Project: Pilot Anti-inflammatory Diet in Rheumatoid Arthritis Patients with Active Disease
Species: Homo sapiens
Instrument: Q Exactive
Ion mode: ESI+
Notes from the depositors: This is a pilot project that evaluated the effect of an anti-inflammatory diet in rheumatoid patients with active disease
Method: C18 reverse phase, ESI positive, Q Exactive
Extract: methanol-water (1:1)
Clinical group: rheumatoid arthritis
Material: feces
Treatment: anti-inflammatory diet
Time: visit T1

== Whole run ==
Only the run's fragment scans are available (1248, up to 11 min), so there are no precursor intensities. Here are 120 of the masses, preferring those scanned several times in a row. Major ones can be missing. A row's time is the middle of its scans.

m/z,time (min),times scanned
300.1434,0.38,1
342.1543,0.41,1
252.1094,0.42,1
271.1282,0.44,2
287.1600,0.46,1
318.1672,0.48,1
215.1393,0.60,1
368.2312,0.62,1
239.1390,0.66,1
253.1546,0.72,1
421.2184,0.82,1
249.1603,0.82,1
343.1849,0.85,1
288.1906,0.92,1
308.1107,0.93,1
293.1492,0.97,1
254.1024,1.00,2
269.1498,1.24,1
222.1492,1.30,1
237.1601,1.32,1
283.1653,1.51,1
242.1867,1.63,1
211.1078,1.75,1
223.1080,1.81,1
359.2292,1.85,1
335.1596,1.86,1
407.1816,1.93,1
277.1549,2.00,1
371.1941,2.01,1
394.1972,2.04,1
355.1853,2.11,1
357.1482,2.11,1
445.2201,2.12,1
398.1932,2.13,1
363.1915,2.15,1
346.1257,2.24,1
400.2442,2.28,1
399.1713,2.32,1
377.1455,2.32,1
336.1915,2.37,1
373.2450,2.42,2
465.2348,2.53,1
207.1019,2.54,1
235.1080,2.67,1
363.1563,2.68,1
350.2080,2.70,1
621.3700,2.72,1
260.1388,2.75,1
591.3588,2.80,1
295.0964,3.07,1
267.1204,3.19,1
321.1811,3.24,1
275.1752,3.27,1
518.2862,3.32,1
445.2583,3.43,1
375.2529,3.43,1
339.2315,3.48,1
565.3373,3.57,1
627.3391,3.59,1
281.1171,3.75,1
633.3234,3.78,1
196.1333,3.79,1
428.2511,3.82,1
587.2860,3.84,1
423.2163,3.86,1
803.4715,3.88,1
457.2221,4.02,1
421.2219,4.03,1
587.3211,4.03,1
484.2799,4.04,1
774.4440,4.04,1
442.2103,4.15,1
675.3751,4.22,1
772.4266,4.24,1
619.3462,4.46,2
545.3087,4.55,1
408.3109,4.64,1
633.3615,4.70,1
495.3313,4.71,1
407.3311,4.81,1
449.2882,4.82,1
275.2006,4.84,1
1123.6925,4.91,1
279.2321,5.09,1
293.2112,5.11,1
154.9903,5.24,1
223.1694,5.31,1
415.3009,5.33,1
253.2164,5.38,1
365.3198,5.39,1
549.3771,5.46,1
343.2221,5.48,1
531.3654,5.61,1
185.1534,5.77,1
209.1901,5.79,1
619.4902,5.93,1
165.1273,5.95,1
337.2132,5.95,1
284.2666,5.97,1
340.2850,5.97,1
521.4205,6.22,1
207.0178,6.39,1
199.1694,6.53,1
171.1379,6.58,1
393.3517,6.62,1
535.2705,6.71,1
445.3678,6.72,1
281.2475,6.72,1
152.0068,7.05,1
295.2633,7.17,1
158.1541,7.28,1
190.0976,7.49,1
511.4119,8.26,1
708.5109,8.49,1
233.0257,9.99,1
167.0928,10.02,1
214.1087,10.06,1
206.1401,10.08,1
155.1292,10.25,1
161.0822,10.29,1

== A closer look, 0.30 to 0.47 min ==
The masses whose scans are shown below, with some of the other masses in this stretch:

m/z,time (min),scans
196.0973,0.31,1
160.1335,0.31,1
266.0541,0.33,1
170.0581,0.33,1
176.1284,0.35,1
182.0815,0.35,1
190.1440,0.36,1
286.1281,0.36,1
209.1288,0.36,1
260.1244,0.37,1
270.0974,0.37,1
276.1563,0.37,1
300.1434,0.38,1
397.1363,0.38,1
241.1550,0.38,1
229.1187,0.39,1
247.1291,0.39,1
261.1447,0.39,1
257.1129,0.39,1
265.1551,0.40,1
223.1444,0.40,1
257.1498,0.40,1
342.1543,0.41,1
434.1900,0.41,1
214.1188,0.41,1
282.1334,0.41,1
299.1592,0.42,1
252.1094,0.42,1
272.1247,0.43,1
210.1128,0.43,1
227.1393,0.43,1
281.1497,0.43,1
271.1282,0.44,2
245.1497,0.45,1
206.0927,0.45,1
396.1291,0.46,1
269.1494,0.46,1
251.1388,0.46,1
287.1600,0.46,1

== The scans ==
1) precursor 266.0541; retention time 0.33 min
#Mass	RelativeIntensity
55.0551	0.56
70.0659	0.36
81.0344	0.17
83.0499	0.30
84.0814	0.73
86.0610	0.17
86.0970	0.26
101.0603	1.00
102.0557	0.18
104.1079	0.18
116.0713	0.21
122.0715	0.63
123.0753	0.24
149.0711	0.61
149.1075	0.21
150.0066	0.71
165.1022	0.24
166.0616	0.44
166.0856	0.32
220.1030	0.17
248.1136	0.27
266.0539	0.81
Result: Low-mass fragments fit 122.0715 C6H8N3+, 116.0713 C5H10NO2+, 102.0557 C4H8NO2+, 101.0603 C5H9O2+, 86.0970 C5H12N+, 84.0814 C5H10N+, 83.0499 C5H7O+, 70.0659 C4H8N+. Commonly read as 86.0970 (leucine or isoleucine immonium), 84.0814 (lysine or pipecolate immonium), 70.0659 (proline immonium), though other structures fit. Formula: undetermined. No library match.

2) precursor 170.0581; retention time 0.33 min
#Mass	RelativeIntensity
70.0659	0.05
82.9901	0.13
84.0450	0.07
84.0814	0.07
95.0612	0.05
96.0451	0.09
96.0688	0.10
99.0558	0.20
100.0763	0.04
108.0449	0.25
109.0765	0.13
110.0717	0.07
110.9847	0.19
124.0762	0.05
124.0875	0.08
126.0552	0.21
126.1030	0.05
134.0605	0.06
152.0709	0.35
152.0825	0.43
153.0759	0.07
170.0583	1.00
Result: Precursor loses C3H9N to 110.9847. Low-mass fragments fit 126.0552 C6H8NO2+, 110.0717 C5H8N3+, 108.0449 C6H6NO+, 99.0558 C4H7N2O+, 96.0451 C5H6NO+, 95.0612 C5H7N2+, 84.0450 C4H6NO+, 70.0659 C4H8N+. Commonly read as 110.0717 (histidine immonium), 84.0450 (glutamate or glutamine fragment), though other structures fit. Formula: undetermined. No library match.

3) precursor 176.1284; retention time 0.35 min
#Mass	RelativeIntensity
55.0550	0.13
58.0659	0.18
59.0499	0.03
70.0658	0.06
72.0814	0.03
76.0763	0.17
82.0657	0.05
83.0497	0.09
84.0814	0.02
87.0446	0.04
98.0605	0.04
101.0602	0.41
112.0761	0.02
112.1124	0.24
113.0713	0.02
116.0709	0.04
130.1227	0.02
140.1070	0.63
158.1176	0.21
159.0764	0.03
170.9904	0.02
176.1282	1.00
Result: [M+H]+ of C8H17NO3; best candidate, uncertain: 5-(2-hydroxypropylamino)pentanoic acid, CC(O)CNCCCCC(=O)O.
Ranked candidates for C8H17NO3 [M+H]+: 5-(2-hydroxypropylamino)pentanoic acid, CC(O)CNCCCCC(=O)O, p=0.65; other, p=0.35
Peak formulas, by exact mass: m/z 55.0550 C4H7+ loss of C4H11NO3; m/z 58.0659 C3H8N+ loss of C5H10O3; m/z 59.0499 C3H7O+ loss of C5H11NO2; m/z 70.0658 C4H8N+ loss of C4H10O3; m/z 72.0814 C4H10N+ loss of C4H8O3; m/z 76.0763 C3H10NO+ loss of C5H8O2; m/z 82.0657 C5H8N+; m/z 83.0497 C5H7O+; m/z 87.0446 C4H7O2+ loss of C4H11NO; m/z 98.0605 C5H8NO+; m/z 101.0602 C5H9O2+ loss of C3H9NO; m/z 112.1124 C7H14N+ loss of CH2O2 + H2O; m/z 116.0709 C5H10NO2+ loss of C3H8O; m/z 140.1070 C8H14NO+ loss of 2 H2O; m/z 158.1176 C8H16NO2+ loss of H2O; m/z 176.1282 C8H18NO3+ (precursor)

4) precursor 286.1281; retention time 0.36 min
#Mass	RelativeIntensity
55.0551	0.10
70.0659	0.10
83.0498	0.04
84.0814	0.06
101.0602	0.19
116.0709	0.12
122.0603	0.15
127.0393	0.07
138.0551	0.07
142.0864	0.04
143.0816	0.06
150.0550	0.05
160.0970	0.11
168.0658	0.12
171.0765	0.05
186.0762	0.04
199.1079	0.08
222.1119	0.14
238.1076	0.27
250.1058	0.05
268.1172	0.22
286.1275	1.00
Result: Precursor loses H2O to 268.1172, CH2O2 + H2O to 222.1119, C8H13NO5 to 83.0498. Low-mass fragments fit 168.0658 C8H10NO3+, 160.0970 C7H14NO3+, 143.0816 C6H11N2O2+, 142.0864 C7H12NO2+, 138.0551 C7H8NO2+, 127.0393 C6H7O3+, 122.0603 C7H8NO+, 116.0709 C5H10NO2+, 101.0602 C5H9O2+, 84.0814 C5H10N+, 83.0498 C5H7O+, 70.0659 C4H8N+. Commonly read as 84.0814 (lysine or pipecolate immonium), 70.0659 (proline immonium), though other structures fit. Formula: undetermined. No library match.

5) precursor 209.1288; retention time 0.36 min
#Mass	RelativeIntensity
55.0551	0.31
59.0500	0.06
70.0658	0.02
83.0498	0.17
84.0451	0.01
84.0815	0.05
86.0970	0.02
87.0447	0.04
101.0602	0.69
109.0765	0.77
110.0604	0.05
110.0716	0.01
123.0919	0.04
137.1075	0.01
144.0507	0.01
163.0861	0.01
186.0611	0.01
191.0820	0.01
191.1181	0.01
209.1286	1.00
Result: Best ion formula, uncertain: C11H17N2O2+.
Peak formulas, by exact mass: m/z 55.0551 C4H7+ loss of C7H10N2O2; m/z 59.0500 C3H7O+ loss of C8H10N2O; m/z 83.0498 C5H7O+ loss of C6H10N2O; m/z 84.0815 C5H10N+ loss of C6H7NO2; m/z 87.0447 C4H7O2+ loss of C7H10N2; m/z 101.0602 C5H9O2+ loss of C6H8N2; m/z 109.0765 C6H9N2+ loss of C5H8O2; m/z 110.0604 C6H8NO+ loss of C5H9NO; m/z 123.0919 C7H11N2+ loss of C4H6O2; m/z 209.1286 C11H17N2O2+ (precursor)

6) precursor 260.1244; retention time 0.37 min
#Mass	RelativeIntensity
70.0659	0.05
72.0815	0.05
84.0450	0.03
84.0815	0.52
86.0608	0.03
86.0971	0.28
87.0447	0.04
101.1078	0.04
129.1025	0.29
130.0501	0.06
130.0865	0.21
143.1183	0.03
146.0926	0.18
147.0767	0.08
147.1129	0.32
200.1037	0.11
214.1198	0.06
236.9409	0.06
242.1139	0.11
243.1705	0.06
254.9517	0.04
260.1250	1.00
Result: Likely formula C10H17N3O5 ([M+H]+, ion C10H18N3O5+). Class: Carboxylic acids and derivatives.
Peak formulas, by exact mass: m/z 70.0659 C4H8N+ loss of C6H10N2O5; m/z 72.0815 C4H10N+ loss of C6H8N2O5; m/z 84.0450 C4H6NO+ loss of C6H12N2O4; m/z 84.0815 C5H10N+ loss of C5H8N2O5; m/z 86.0608 C4H8NO+ loss of C6H10N2O4; m/z 86.0971 C5H12N+ loss of C5H6N2O5; m/z 87.0447 C4H7O2+ loss of C6H11N3O3; m/z 101.1078 C5H13N2+ loss of C5H5NO5; m/z 129.1025 C6H13N2O+ loss of C4H5NO4; m/z 130.0501 C5H8NO3+ loss of C5H10N2O2; m/z 130.0865 C6H12NO2+ loss of C4H6N2O3; m/z 143.1183 C7H15N2O+ loss of C3H3NO4; m/z 146.0926 C5H12N3O2+ loss of C5H6O3; m/z 147.0767 C5H11N2O3+ loss of C5H7NO2; m/z 147.1129 C6H15N2O2+ loss of C4H3NO3; m/z 200.1037 C8H14N3O3+ loss of C2H4O2; m/z 214.1198 C9H16N3O3+ loss of CH2O2; m/z 242.1139 C10H16N3O4+ loss of H2O; m/z 260.1250 C10H18N3O5+ (precursor)

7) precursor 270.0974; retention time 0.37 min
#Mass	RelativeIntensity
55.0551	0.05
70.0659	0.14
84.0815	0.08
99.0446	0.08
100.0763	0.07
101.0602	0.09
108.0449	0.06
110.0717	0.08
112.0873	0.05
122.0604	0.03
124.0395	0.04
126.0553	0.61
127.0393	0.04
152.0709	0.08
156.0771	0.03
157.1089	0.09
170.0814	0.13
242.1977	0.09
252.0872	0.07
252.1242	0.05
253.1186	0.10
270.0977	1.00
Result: The ion is C12H16NO6+.
Peak formulas, by exact mass: m/z 55.0551 C4H7+; m/z 70.0659 C4H8N+; m/z 84.0815 C5H10N+ loss of C7H6O6; m/z 99.0446 C5H7O2+ loss of C7H9NO4; m/z 100.0763 C5H10NO+ loss of C7H6O5; m/z 101.0602 C5H9O2+ loss of C7H7NO4; m/z 108.0449 C6H6NO+ loss of C6H10O5; m/z 122.0604 C7H8NO+ loss of C5H8O5; m/z 124.0395 C6H6NO2+ loss of C6H10O4; m/z 126.0553 C6H8NO2+ loss of C6H8O4; m/z 127.0393 C6H7O3+ loss of C6H9NO3; m/z 152.0709 C8H10NO2+ loss of C4H6O4; m/z 170.0814 C8H12NO3+ loss of C4H4O3; m/z 252.0872 C12H14NO5+ loss of H2O; m/z 270.0977 C12H16NO6+ (precursor)

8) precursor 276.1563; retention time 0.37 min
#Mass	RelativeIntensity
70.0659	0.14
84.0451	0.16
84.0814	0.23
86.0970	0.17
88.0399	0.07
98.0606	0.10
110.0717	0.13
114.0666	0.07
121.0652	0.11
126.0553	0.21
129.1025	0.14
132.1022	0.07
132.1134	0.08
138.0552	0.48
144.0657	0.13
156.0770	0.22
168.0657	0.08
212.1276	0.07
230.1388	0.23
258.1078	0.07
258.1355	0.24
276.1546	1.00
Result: Low-mass fragments fit 168.0657 C8H10NO3+, 156.0770 C6H10N3O2+, 144.0657 C6H10NO3+, 138.0552 C7H8NO2+, 132.1134 C5H14N3O+, 132.1022 C6H14NO2+, 129.1025 C6H13N2O+, 126.0553 C6H8NO2+, 121.0652 C8H9O+, 114.0666 C4H8N3O+, 110.0717 C5H8N3+, 98.0606 C5H8NO+, 88.0399 C3H6NO2+, 86.0970 C5H12N+, 84.0814 C5H10N+, 84.0451 C4H6NO+, 70.0659 C4H8N+. Commonly read as 110.0717 (histidine immonium), 86.0970 (leucine or isoleucine immonium), 84.0814 (lysine or pipecolate immonium), though other structures fit. Formula: undetermined. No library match.

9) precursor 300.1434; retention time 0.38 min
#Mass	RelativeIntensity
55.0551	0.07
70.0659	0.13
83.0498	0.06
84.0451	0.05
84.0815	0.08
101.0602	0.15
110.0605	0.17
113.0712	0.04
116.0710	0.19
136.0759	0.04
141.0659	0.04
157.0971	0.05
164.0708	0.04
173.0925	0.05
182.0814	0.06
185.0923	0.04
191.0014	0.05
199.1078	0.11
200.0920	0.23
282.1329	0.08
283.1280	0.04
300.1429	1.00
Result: Precursor loses H2O to 282.1329. Ranked ion formulas (unconfirmed): C14H22NO6+, score 0.68. If right, neutral C14H21NO6, [M+H]+. If C14H22NO6+: assigned product ions: 200.0920 C9H14NO4+, 182.0814 C9H12NO3+, 164.0708 C9H10NO2+, 136.0759 C8H10NO+, 116.0710 C5H10NO2+, 110.0605 C6H8NO+, 101.0602 C5H9O2+, 84.0815 C5H10N+, 84.0451 C4H6NO+, 83.0498 C5H7O+, 70.0659 C4H8N+, 55.0551 C4H7+. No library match.

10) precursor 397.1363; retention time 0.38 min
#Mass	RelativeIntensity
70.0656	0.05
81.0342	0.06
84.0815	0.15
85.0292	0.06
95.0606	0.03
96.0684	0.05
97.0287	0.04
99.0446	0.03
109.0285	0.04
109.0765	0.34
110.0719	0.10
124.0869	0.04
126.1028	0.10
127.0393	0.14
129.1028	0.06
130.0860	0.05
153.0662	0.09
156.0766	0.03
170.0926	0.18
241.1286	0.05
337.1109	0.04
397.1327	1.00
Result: Low-mass fragments fit 170.0926 C7H12N3O2+, 153.0662 C7H9N2O2+, 129.1028 C6H13N2O+, 127.0393 C6H7O3+, 126.1028 C6H12N3+, 124.0869 C6H10N3+, 110.0719 C5H8N3+, 109.0765 C6H9N2+, 109.0285 C6H5O2+, 99.0446 C5H7O2+, 97.0287 C5H5O2+, 95.0606 C5H7N2+, 85.0292 C4H5O2+, 84.0815 C5H10N+, 81.0342 C5H5O+, 70.0656 C4H8N+. Commonly read as 110.0719 (histidine immonium), 84.0815 (lysine or pipecolate immonium), 70.0656 (proline immonium), though other structures fit. Ranked ion formulas (unconfirmed): C16H21N4O8+, score 0.12. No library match.

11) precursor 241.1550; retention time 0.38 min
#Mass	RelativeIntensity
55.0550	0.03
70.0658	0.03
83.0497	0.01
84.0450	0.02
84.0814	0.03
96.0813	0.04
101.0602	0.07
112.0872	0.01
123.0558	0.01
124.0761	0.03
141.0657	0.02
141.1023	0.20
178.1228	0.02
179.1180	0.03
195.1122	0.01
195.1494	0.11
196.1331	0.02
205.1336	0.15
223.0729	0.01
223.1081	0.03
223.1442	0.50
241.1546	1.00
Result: The ion is C12H21N2O3+.
Ranked candidates for C12H20N2O3 [M+H]+: O=C(O)CCCCN1CCCC2C(=O)NCC21, p=0.17; other, p=0.83
Peak formulas, by exact mass: m/z 55.0550 C4H7+ loss of C8H14N2O3; m/z 70.0658 C4H8N+ loss of C8H13NO3; m/z 84.0450 C4H6NO+ loss of C8H15NO2; m/z 84.0814 C5H10N+ loss of C7H11NO3; m/z 96.0813 C6H10N+ loss of C6H11NO3; m/z 101.0602 C5H9O2+ loss of C7H12N2O; m/z 124.0761 C7H10NO+ loss of C5H11NO2; m/z 141.1023 C7H13N2O+ loss of C5H8O2; m/z 179.1180 C10H15N2O+ loss of C2H6O2; m/z 195.1494 C11H19N2O+ loss of CH2O2; m/z 205.1336 C12H17N2O+ loss of 2 H2O; m/z 223.1442 C12H19N2O2+ loss of H2O; m/z 241.1546 C12H21N2O3+ (precursor)

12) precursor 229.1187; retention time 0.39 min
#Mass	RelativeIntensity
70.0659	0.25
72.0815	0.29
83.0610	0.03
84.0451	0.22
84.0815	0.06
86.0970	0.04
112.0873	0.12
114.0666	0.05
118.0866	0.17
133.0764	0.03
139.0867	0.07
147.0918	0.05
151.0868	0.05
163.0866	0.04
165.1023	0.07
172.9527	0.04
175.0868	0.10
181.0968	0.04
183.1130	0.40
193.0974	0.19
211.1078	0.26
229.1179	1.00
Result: The ion is C10H17N2O4+. Class: Carboxylic acids and derivatives.
Peak formulas, by exact mass: m/z 70.0659 C4H8N+ loss of C6H9NO4; m/z 72.0815 C4H10N+ loss of C6H7NO4; m/z 83.0610 C4H7N2+ loss of C6H10O4; m/z 84.0451 C4H6NO+ loss of C6H11NO3; m/z 84.0815 C5H10N+ loss of C5H7NO4; m/z 86.0970 C5H12N+ loss of C5H5NO4; m/z 118.0866 C5H12NO2+ loss of C5H5NO2; m/z 133.0764 C8H9N2+; m/z 139.0867 C7H11N2O+ loss of C3H6O3; m/z 147.0918 C9H11N2+; m/z 151.0868 C8H11N2O+ loss of C2H6O3; m/z 163.0866 C9H11N2O+; m/z 165.1023 C9H13N2O+ loss of CH2O2 + H2O; m/z 175.0868 C10H11N2O+ loss of 3 H2O; m/z 183.1130 C9H15N2O2+ loss of CH2O2; m/z 193.0974 C10H13N2O2+ loss of 2 H2O; m/z 211.1078 C10H15N2O3+ loss of H2O; m/z 229.1179 C10H17N2O4+ (precursor)

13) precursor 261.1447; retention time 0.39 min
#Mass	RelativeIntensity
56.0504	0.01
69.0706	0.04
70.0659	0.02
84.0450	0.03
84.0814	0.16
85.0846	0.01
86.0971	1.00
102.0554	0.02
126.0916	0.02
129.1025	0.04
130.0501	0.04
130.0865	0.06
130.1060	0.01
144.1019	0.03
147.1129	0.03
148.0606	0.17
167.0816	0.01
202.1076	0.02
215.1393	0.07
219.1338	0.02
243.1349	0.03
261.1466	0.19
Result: Tentative: Leu-Glu (C11H20N2O5, [M+H]+), CC(C)CC(N)C(=O)NC(CCC(=O)O)C(=O)O, or a close isomer. Class: Organic acids and derivatives / Carboxylic acids and derivatives.
Peak formulas, by exact mass: m/z 69.0706 C5H9+ loss of C6H12N2O5; m/z 70.0659 C4H8N+ loss of C7H13NO5; m/z 84.0450 C4H6NO+ loss of C7H15NO4; m/z 84.0814 C5H10N+ loss of C6H11NO5; m/z 86.0971 C5H12N+ loss of C6H9NO5; m/z 102.0554 C4H8NO2+ loss of C7H13NO3; m/z 129.1025 C6H13N2O+ loss of C5H8O4; m/z 130.0501 C5H8NO3+ loss of C6H13NO2; m/z 130.0865 C6H12NO2+ loss of C5H9NO3; m/z 147.1129 C6H15N2O2+ loss of C5H6O3; m/z 148.0606 C5H10NO4+ loss of C6H11NO; m/z 215.1393 C10H19N2O3+ loss of CH2O2; m/z 243.1349 C11H19N2O4+ loss of H2O; m/z 261.1466 C11H21N2O5+ (precursor)

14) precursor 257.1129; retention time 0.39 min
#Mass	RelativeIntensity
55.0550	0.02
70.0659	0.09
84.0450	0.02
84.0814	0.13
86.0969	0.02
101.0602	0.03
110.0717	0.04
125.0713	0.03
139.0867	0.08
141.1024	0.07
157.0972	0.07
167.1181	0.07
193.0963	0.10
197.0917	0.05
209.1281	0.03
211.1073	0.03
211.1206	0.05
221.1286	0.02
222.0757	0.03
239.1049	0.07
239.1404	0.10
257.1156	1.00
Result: Best ion formula, uncertain: C11H17N2O5+. Class: Carboxylic acids and derivatives.
Ranked candidates for C11H16N2O5 [M+H]+: O=C(O)CCC(=O)N1CCC2OCC(=O)NC2C1, p=0.07; O=C(O)CC(O)CN1CC(=O)N2CCCC2C1=O, p=0.06; other, p=0.87
Peak formulas, by exact mass: m/z 55.0550 C4H7+; m/z 70.0659 C4H8N+ loss of C7H9NO5; m/z 84.0450 C4H6NO+ loss of C7H11NO4; m/z 84.0814 C5H10N+ loss of C6H7NO5; m/z 86.0969 C5H12N+ loss of C6H5NO5; m/z 101.0602 C5H9O2+ loss of C6H8N2O3; m/z 125.0713 C6H9N2O+ loss of C5H8O4; m/z 139.0867 C7H11N2O+ loss of C4H6O4; m/z 141.1024 C7H13N2O+ loss of C4H4O4; m/z 157.0972 C7H13N2O2+ loss of C4H4O3; m/z 167.1181 C9H15N2O+ loss of C2H2O4; m/z 257.1156 C11H17N2O5+ (precursor)

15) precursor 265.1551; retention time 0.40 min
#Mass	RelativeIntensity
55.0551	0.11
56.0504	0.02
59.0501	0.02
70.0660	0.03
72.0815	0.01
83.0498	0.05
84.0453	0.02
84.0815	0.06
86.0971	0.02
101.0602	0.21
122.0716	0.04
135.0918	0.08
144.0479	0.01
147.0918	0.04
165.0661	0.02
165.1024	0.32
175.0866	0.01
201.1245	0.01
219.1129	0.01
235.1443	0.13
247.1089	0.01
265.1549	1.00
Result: Best ion formula, uncertain: C14H21N2O3+. This spectrum alone may not be enough to confirm it.
Peak formulas, by exact mass: m/z 55.0551 C4H7+; m/z 56.0504 C3H6N+; m/z 59.0501 C3H7O+; m/z 70.0660 C4H8N+ loss of C10H13NO3; m/z 83.0498 C5H7O+ loss of C9H14N2O2; m/z 84.0453 C4H6NO+ loss of C10H15NO2; m/z 84.0815 C5H10N+ loss of C9H11NO3; m/z 86.0971 C5H12N+ loss of C9H9NO3; m/z 101.0602 C5H9O2+ loss of C9H12N2O; m/z 135.0918 C8H11N2+ loss of C6H10O3; m/z 147.0918 C9H11N2+ loss of C5H10O3; m/z 165.0661 C8H9N2O2+ loss of C6H12O; m/z 165.1024 C9H13N2O+ loss of C5H8O2; m/z 219.1129 C12H15N2O2+ loss of C2H6O; m/z 235.1443 C13H19N2O2+ loss of CH2O; m/z 265.1549 C14H21N2O3+ (precursor)

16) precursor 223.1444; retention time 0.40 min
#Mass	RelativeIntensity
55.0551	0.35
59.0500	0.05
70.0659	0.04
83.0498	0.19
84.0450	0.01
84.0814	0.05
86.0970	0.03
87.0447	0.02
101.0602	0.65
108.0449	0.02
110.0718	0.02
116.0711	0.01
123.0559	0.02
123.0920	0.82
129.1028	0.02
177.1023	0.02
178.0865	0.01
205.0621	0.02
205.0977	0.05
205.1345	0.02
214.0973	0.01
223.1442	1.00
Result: Best ion formula, uncertain: C12H19N2O2+.
Peak formulas, by exact mass: m/z 55.0551 C4H7+ loss of C8H12N2O2; m/z 59.0500 C3H7O+ loss of C9H12N2O; m/z 70.0659 C4H8N+ loss of C8H11NO2; m/z 83.0498 C5H7O+ loss of C7H12N2O; m/z 84.0814 C5H10N+ loss of C7H9NO2; m/z 101.0602 C5H9O2+ loss of C7H10N2; m/z 123.0920 C7H11N2+ loss of C5H8O2; m/z 223.1442 C12H19N2O2+ (precursor)

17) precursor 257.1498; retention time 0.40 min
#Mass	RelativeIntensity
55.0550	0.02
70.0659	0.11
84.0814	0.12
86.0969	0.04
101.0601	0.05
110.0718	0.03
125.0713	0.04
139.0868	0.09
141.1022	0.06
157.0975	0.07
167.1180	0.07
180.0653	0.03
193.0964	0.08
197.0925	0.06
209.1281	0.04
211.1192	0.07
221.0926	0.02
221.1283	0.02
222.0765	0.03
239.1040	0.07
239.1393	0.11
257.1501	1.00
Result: Best ion formula, uncertain: C12H21N2O4+. Class: Carboxylic acids and derivatives.
Peak formulas, by exact mass: m/z 55.0550 C4H7+; m/z 70.0659 C4H8N+ loss of C8H13NO4; m/z 84.0814 C5H10N+ loss of C7H11NO4; m/z 86.0969 C5H12N+ loss of C7H9NO4; m/z 101.0601 C5H9O2+ loss of C7H12N2O2; m/z 125.0713 C6H9N2O+ loss of C6H12O3; m/z 139.0868 C7H11N2O+ loss of C5H10O3; m/z 141.1022 C7H13N2O+ loss of C5H8O3; m/z 157.0975 C7H13N2O2+ loss of C5H8O2; m/z 167.1180 C9H15N2O+ loss of C3H6O3; m/z 180.0653 C9H10NO3+; m/z 197.0925 C9H13N2O3+ loss of C3H8O; m/z 221.1283 C12H17N2O2+ loss of 2 H2O; m/z 239.1393 C12H19N2O3+ loss of H2O; m/z 257.1501 C12H21N2O4+ (precursor)

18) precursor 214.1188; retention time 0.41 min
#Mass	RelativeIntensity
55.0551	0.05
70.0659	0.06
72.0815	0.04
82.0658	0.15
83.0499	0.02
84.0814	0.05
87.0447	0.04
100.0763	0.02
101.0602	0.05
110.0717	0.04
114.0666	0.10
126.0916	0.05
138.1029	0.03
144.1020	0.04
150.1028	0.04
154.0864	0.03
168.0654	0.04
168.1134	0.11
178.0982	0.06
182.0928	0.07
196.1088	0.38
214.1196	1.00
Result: Likely formula C9H15N3O3 ([M+H]+, ion C9H16N3O3+).
Peak formulas, by exact mass: m/z 55.0551 C4H7+ loss of C5H9N3O3; m/z 70.0659 C4H8N+ loss of C5H8N2O3; m/z 72.0815 C4H10N+ loss of C5H6N2O3; m/z 82.0658 C5H8N+ loss of C4H8N2O3; m/z 83.0499 C5H7O+ loss of C4H9N3O2; m/z 84.0814 C5H10N+ loss of C4H6N2O3; m/z 87.0447 C4H7O2+ loss of C5H9N3O; m/z 100.0763 C5H10NO+ loss of C4H6N2O2; m/z 101.0602 C5H9O2+ loss of C4H7N3O; m/z 110.0717 C5H8N3+ loss of C4H8O3; m/z 114.0666 C4H8N3O+ loss of C5H8O2; m/z 126.0916 C7H12NO+ loss of C2H4N2O2; m/z 138.1029 C7H12N3+ loss of C2H4O3; m/z 144.1020 C7H14NO2+ loss of C2H2N2O; m/z 150.1028 C8H12N3+ loss of CH2O2 + H2O; m/z 154.0864 C8H12NO2+ loss of CH4N2O; m/z 168.0654 C8H10NO3+ loss of CH6N2; m/z 168.1134 C8H14N3O+ loss of CH2O2; m/z 178.0982 C9H12N3O+ loss of 2 H2O; m/z 182.0928 C8H12N3O2+ loss of CH4O; m/z 196.1088 C9H14N3O2+ loss of H2O; m/z 214.1196 C9H16N3O3+ (precursor)

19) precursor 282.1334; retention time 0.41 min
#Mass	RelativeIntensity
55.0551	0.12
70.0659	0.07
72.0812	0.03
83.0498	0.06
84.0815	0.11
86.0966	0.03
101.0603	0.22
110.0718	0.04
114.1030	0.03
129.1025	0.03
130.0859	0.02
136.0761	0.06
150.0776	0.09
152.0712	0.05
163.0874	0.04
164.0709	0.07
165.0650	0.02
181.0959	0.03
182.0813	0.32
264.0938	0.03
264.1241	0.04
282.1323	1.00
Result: Precursor loses H2O to 264.1241, C6H10O4 to 136.0761. Low-mass fragments fit 152.0712 C8H10NO2+, 150.0776 C6H8N5+, 136.0761 C8H10NO+, 129.1025 C6H13N2O+, 114.1030 C5H12N3+, 110.0718 C5H8N3+, 101.0603 C5H9O2+, 86.0966 C5H12N+, 84.0815 C5H10N+, 83.0498 C5H7O+, 72.0812 C4H10N+, 70.0659 C4H8N+. Commonly read as 136.0761 (tyrosine immonium), 84.0815 (lysine or pipecolate immonium), 70.0659 (proline immonium), though other structures fit. Formula: undetermined. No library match.

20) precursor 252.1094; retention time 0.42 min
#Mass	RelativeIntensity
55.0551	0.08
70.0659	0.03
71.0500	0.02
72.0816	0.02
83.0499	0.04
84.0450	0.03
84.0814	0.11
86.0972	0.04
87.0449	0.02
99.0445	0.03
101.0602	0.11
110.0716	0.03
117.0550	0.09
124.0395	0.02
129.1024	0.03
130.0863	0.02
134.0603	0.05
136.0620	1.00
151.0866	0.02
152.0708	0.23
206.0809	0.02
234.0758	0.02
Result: [M+H]+ of C10H13N5O3; best candidate, uncertain: Deoxyadenosine, Nc1ncnc2c1ncn2C1CC(O)C(CO)O1.
Ranked candidates for C10H13N5O3 [M+H]+: Deoxyadenosine, Nc1ncnc2c1ncn2C1CC(O)C(CO)O1, p=0.51; 5'-deoxyadenosine, CC1OC(n2cnc3c(N)ncnc32)C(O)C1O, p=0.05; other, p=0.44
Peak formulas, by exact mass: m/z 55.0551 C4H7+ loss of C6H7N5O3; m/z 83.0499 C5H7O+ loss of C5H7N5O2; m/z 84.0814 C5H10N+ loss of C5H4N4O3; m/z 101.0602 C5H9O2+ loss of C5H5N5O; m/z 117.0550 C5H9O3+ loss of C5H5N5; m/z 134.0603 C8H8NO+ loss of C2H6N4O2; m/z 136.0620 C5H6N5+ loss of C5H8O3; m/z 152.0708 C8H10NO2+ loss of C2H4N4O

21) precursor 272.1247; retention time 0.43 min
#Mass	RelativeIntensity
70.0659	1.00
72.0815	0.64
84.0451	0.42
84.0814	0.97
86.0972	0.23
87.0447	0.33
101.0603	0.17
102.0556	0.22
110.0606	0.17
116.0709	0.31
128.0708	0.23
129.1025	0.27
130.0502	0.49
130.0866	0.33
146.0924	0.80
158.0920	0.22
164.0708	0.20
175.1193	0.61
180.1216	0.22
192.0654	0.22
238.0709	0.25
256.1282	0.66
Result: Low-mass fragments fit 146.0924 C5H12N3O2+, 130.0866 C6H12NO2+, 130.0502 C5H8NO3+, 129.1025 C6H13N2O+, 128.0708 C6H10NO2+, 116.0709 C5H10NO2+, 110.0606 C6H8NO+, 102.0556 C4H8NO2+, 101.0603 C5H9O2+, 87.0447 C4H7O2+, 86.0972 C5H12N+, 84.0814 C5H10N+, 84.0451 C4H6NO+, 72.0815 C4H10N+, 70.0659 C4H8N+. Commonly read as 86.0972 (leucine or isoleucine immonium), 84.0814 (lysine or pipecolate immonium), 84.0451 (glutamate or glutamine fragment), though other structures fit. Formula: undetermined. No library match.

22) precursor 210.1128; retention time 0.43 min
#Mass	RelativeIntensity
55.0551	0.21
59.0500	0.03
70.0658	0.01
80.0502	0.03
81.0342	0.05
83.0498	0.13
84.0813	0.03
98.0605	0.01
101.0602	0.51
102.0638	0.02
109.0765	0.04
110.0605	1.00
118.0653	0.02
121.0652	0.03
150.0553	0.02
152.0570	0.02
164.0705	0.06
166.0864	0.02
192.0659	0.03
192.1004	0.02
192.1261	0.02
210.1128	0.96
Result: The ion is C11H16NO3+.
Ranked candidates for C11H15NO3 [M+H]+: 5-(4-methyl-2-oxo-1-pyridinyl)pentanoic acid, Cc1ccn(CCCCC(=O)O)c(=O)c1, p=0.06; 5-(3-methyl-2-oxo-1-pyridinyl)pentanoic acid, Cc1cccn(CCCCC(=O)O)c1=O, p=0.04; other, p=0.90
Peak formulas, by exact mass: m/z 55.0551 C4H7+ loss of C7H9NO3; m/z 81.0342 C5H5O+ loss of C6H11NO2; m/z 83.0498 C5H7O+ loss of C6H9NO2; m/z 101.0602 C5H9O2+ loss of C6H7NO; m/z 110.0605 C6H8NO+ loss of C5H8O2; m/z 164.0705 C9H10NO2+ loss of C2H6O; m/z 210.1128 C11H16NO3+ (precursor)

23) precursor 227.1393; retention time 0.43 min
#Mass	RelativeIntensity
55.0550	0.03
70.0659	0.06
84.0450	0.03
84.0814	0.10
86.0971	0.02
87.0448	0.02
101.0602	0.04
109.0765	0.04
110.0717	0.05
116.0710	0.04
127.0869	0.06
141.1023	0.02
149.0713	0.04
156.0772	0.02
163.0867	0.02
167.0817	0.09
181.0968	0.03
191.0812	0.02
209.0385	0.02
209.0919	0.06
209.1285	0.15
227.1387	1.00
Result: Likely formula C11H18N2O3 ([M+H]+, ion C11H19N2O3+).
Peak formulas, by exact mass: m/z 55.0550 C4H7+ loss of C7H12N2O3; m/z 70.0659 C4H8N+ loss of C7H11NO3; m/z 84.0450 C4H6NO+ loss of C7H13NO2; m/z 84.0814 C5H10N+ loss of C6H9NO3; m/z 86.0971 C5H12N+ loss of C6H7NO3; m/z 87.0448 C4H7O2+ loss of C7H12N2O; m/z 101.0602 C5H9O2+ loss of C6H10N2O; m/z 109.0765 C6H9N2+ loss of C5H10O3; m/z 116.0710 C5H10NO2+ loss of C6H9NO; m/z 127.0869 C6H11N2O+ loss of C5H8O2; m/z 141.1023 C7H13N2O+ loss of C4H6O2; m/z 149.0713 C8H9N2O+; m/z 163.0867 C9H11N2O+; m/z 167.0817 C8H11N2O2+ loss of C3H8O; m/z 181.0968 C9H13N2O2+ loss of C2H6O; m/z 209.1285 C11H17N2O2+ loss of H2O; m/z 227.1387 C11H19N2O3+ (precursor)

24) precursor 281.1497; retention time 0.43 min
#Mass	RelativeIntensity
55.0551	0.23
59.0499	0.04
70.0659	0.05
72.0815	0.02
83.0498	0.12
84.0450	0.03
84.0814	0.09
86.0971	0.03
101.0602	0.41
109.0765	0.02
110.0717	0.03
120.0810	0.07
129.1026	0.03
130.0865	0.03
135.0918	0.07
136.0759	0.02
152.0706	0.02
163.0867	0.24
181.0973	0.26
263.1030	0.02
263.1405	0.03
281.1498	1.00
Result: Best ion formula, uncertain: C14H21N2O4+. Another ion of the same compound would help confirm this.
Peak formulas, by exact mass: m/z 55.0551 C4H7+; m/z 59.0499 C3H7O+; m/z 70.0659 C4H8N+; m/z 72.0815 C4H10N+; m/z 83.0498 C5H7O+ loss of C9H14N2O3; m/z 84.0450 C4H6NO+ loss of C10H15NO3; m/z 84.0814 C5H10N+ loss of C9H11NO4; m/z 86.0971 C5H12N+ loss of C9H9NO4; m/z 101.0602 C5H9O2+ loss of C9H12N2O2; m/z 109.0765 C6H9N2+ loss of C8H12O4; m/z 120.0810 C8H10N+ loss of C6H11NO4; m/z 129.1026 C6H13N2O+ loss of C8H8O3; m/z 130.0865 C6H12NO2+ loss of C8H9NO2; m/z 135.0918 C8H11N2+ loss of C6H10O4; m/z 136.0759 C8H10NO+ loss of C6H11NO3; m/z 152.0706 C8H10NO2+ loss of C6H11NO2; m/z 163.0867 C9H11N2O+ loss of C5H10O3; m/z 181.0973 C9H13N2O2+ loss of C5H8O2; m/z 263.1405 C14H19N2O3+ loss of H2O; m/z 281.1498 C14H21N2O4+ (precursor)

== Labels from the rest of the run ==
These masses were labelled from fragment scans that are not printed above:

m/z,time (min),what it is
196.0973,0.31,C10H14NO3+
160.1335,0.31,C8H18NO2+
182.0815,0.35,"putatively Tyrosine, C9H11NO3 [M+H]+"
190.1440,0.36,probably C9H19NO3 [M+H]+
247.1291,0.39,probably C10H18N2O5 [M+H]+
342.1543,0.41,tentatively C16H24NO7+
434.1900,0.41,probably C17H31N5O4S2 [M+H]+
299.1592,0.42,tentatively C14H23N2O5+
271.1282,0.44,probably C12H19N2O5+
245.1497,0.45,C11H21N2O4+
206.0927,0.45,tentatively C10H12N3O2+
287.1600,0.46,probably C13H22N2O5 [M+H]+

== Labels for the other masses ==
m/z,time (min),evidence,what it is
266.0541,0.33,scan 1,unknown
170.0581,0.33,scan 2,unknown
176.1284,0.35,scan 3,"tentatively 5-(2-hydroxypropylamino)pentanoic acid, C8H17NO3 [M+H]+"
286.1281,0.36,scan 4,unknown
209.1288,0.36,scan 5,tentatively C11H17N2O2+
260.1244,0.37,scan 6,probably C10H17N3O5 [M+H]+
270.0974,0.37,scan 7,C12H16NO6+
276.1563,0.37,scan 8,unknown
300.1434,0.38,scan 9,unknown
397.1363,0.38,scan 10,unknown
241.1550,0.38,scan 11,C12H21N2O3+
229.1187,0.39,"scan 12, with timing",probably [M+H-H2O]+ of the molecule that gives 247.1291 (C10H18N2O5)
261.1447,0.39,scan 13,"tentatively Leu-Glu or an isomer, C11H20N2O5 [M+H]+"
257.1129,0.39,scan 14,tentatively C11H17N2O5+
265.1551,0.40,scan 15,tentatively C14H21N2O3+
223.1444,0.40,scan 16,tentatively C12H19N2O2+
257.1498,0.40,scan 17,tentatively C12H21N2O4+
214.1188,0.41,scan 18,probably C9H15N3O3 [M+H]+
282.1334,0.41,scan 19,unknown
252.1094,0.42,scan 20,"tentatively Deoxyadenosine, C10H13N5O3 [M+H]+"
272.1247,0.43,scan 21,unknown
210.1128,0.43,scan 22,C11H16NO3+
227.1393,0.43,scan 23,probably C11H18N2O3 [M+H]+
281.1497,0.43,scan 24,tentatively C14H21N2O4+
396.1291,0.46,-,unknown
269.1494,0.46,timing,probably [M+H-H2O]+ of the molecule that gives 287.1600 (C13H22N2O5)
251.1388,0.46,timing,probably [M+H-2H2O]+ of the molecule that gives 287.1600 (C13H22N2O5)

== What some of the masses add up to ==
- At 0.39 min, 2 masses probably come from one molecule, C10H18N2O5: 247.1291 [M+H]+ and 229.1187 [M+H-H2O]+.
- At 0.46 min, 3 masses probably come from one molecule, C13H22N2O5: 287.1600 [M+H]+, 269.1494 [M+H-H2O]+ and 251.1388 [M+H-2H2O]+.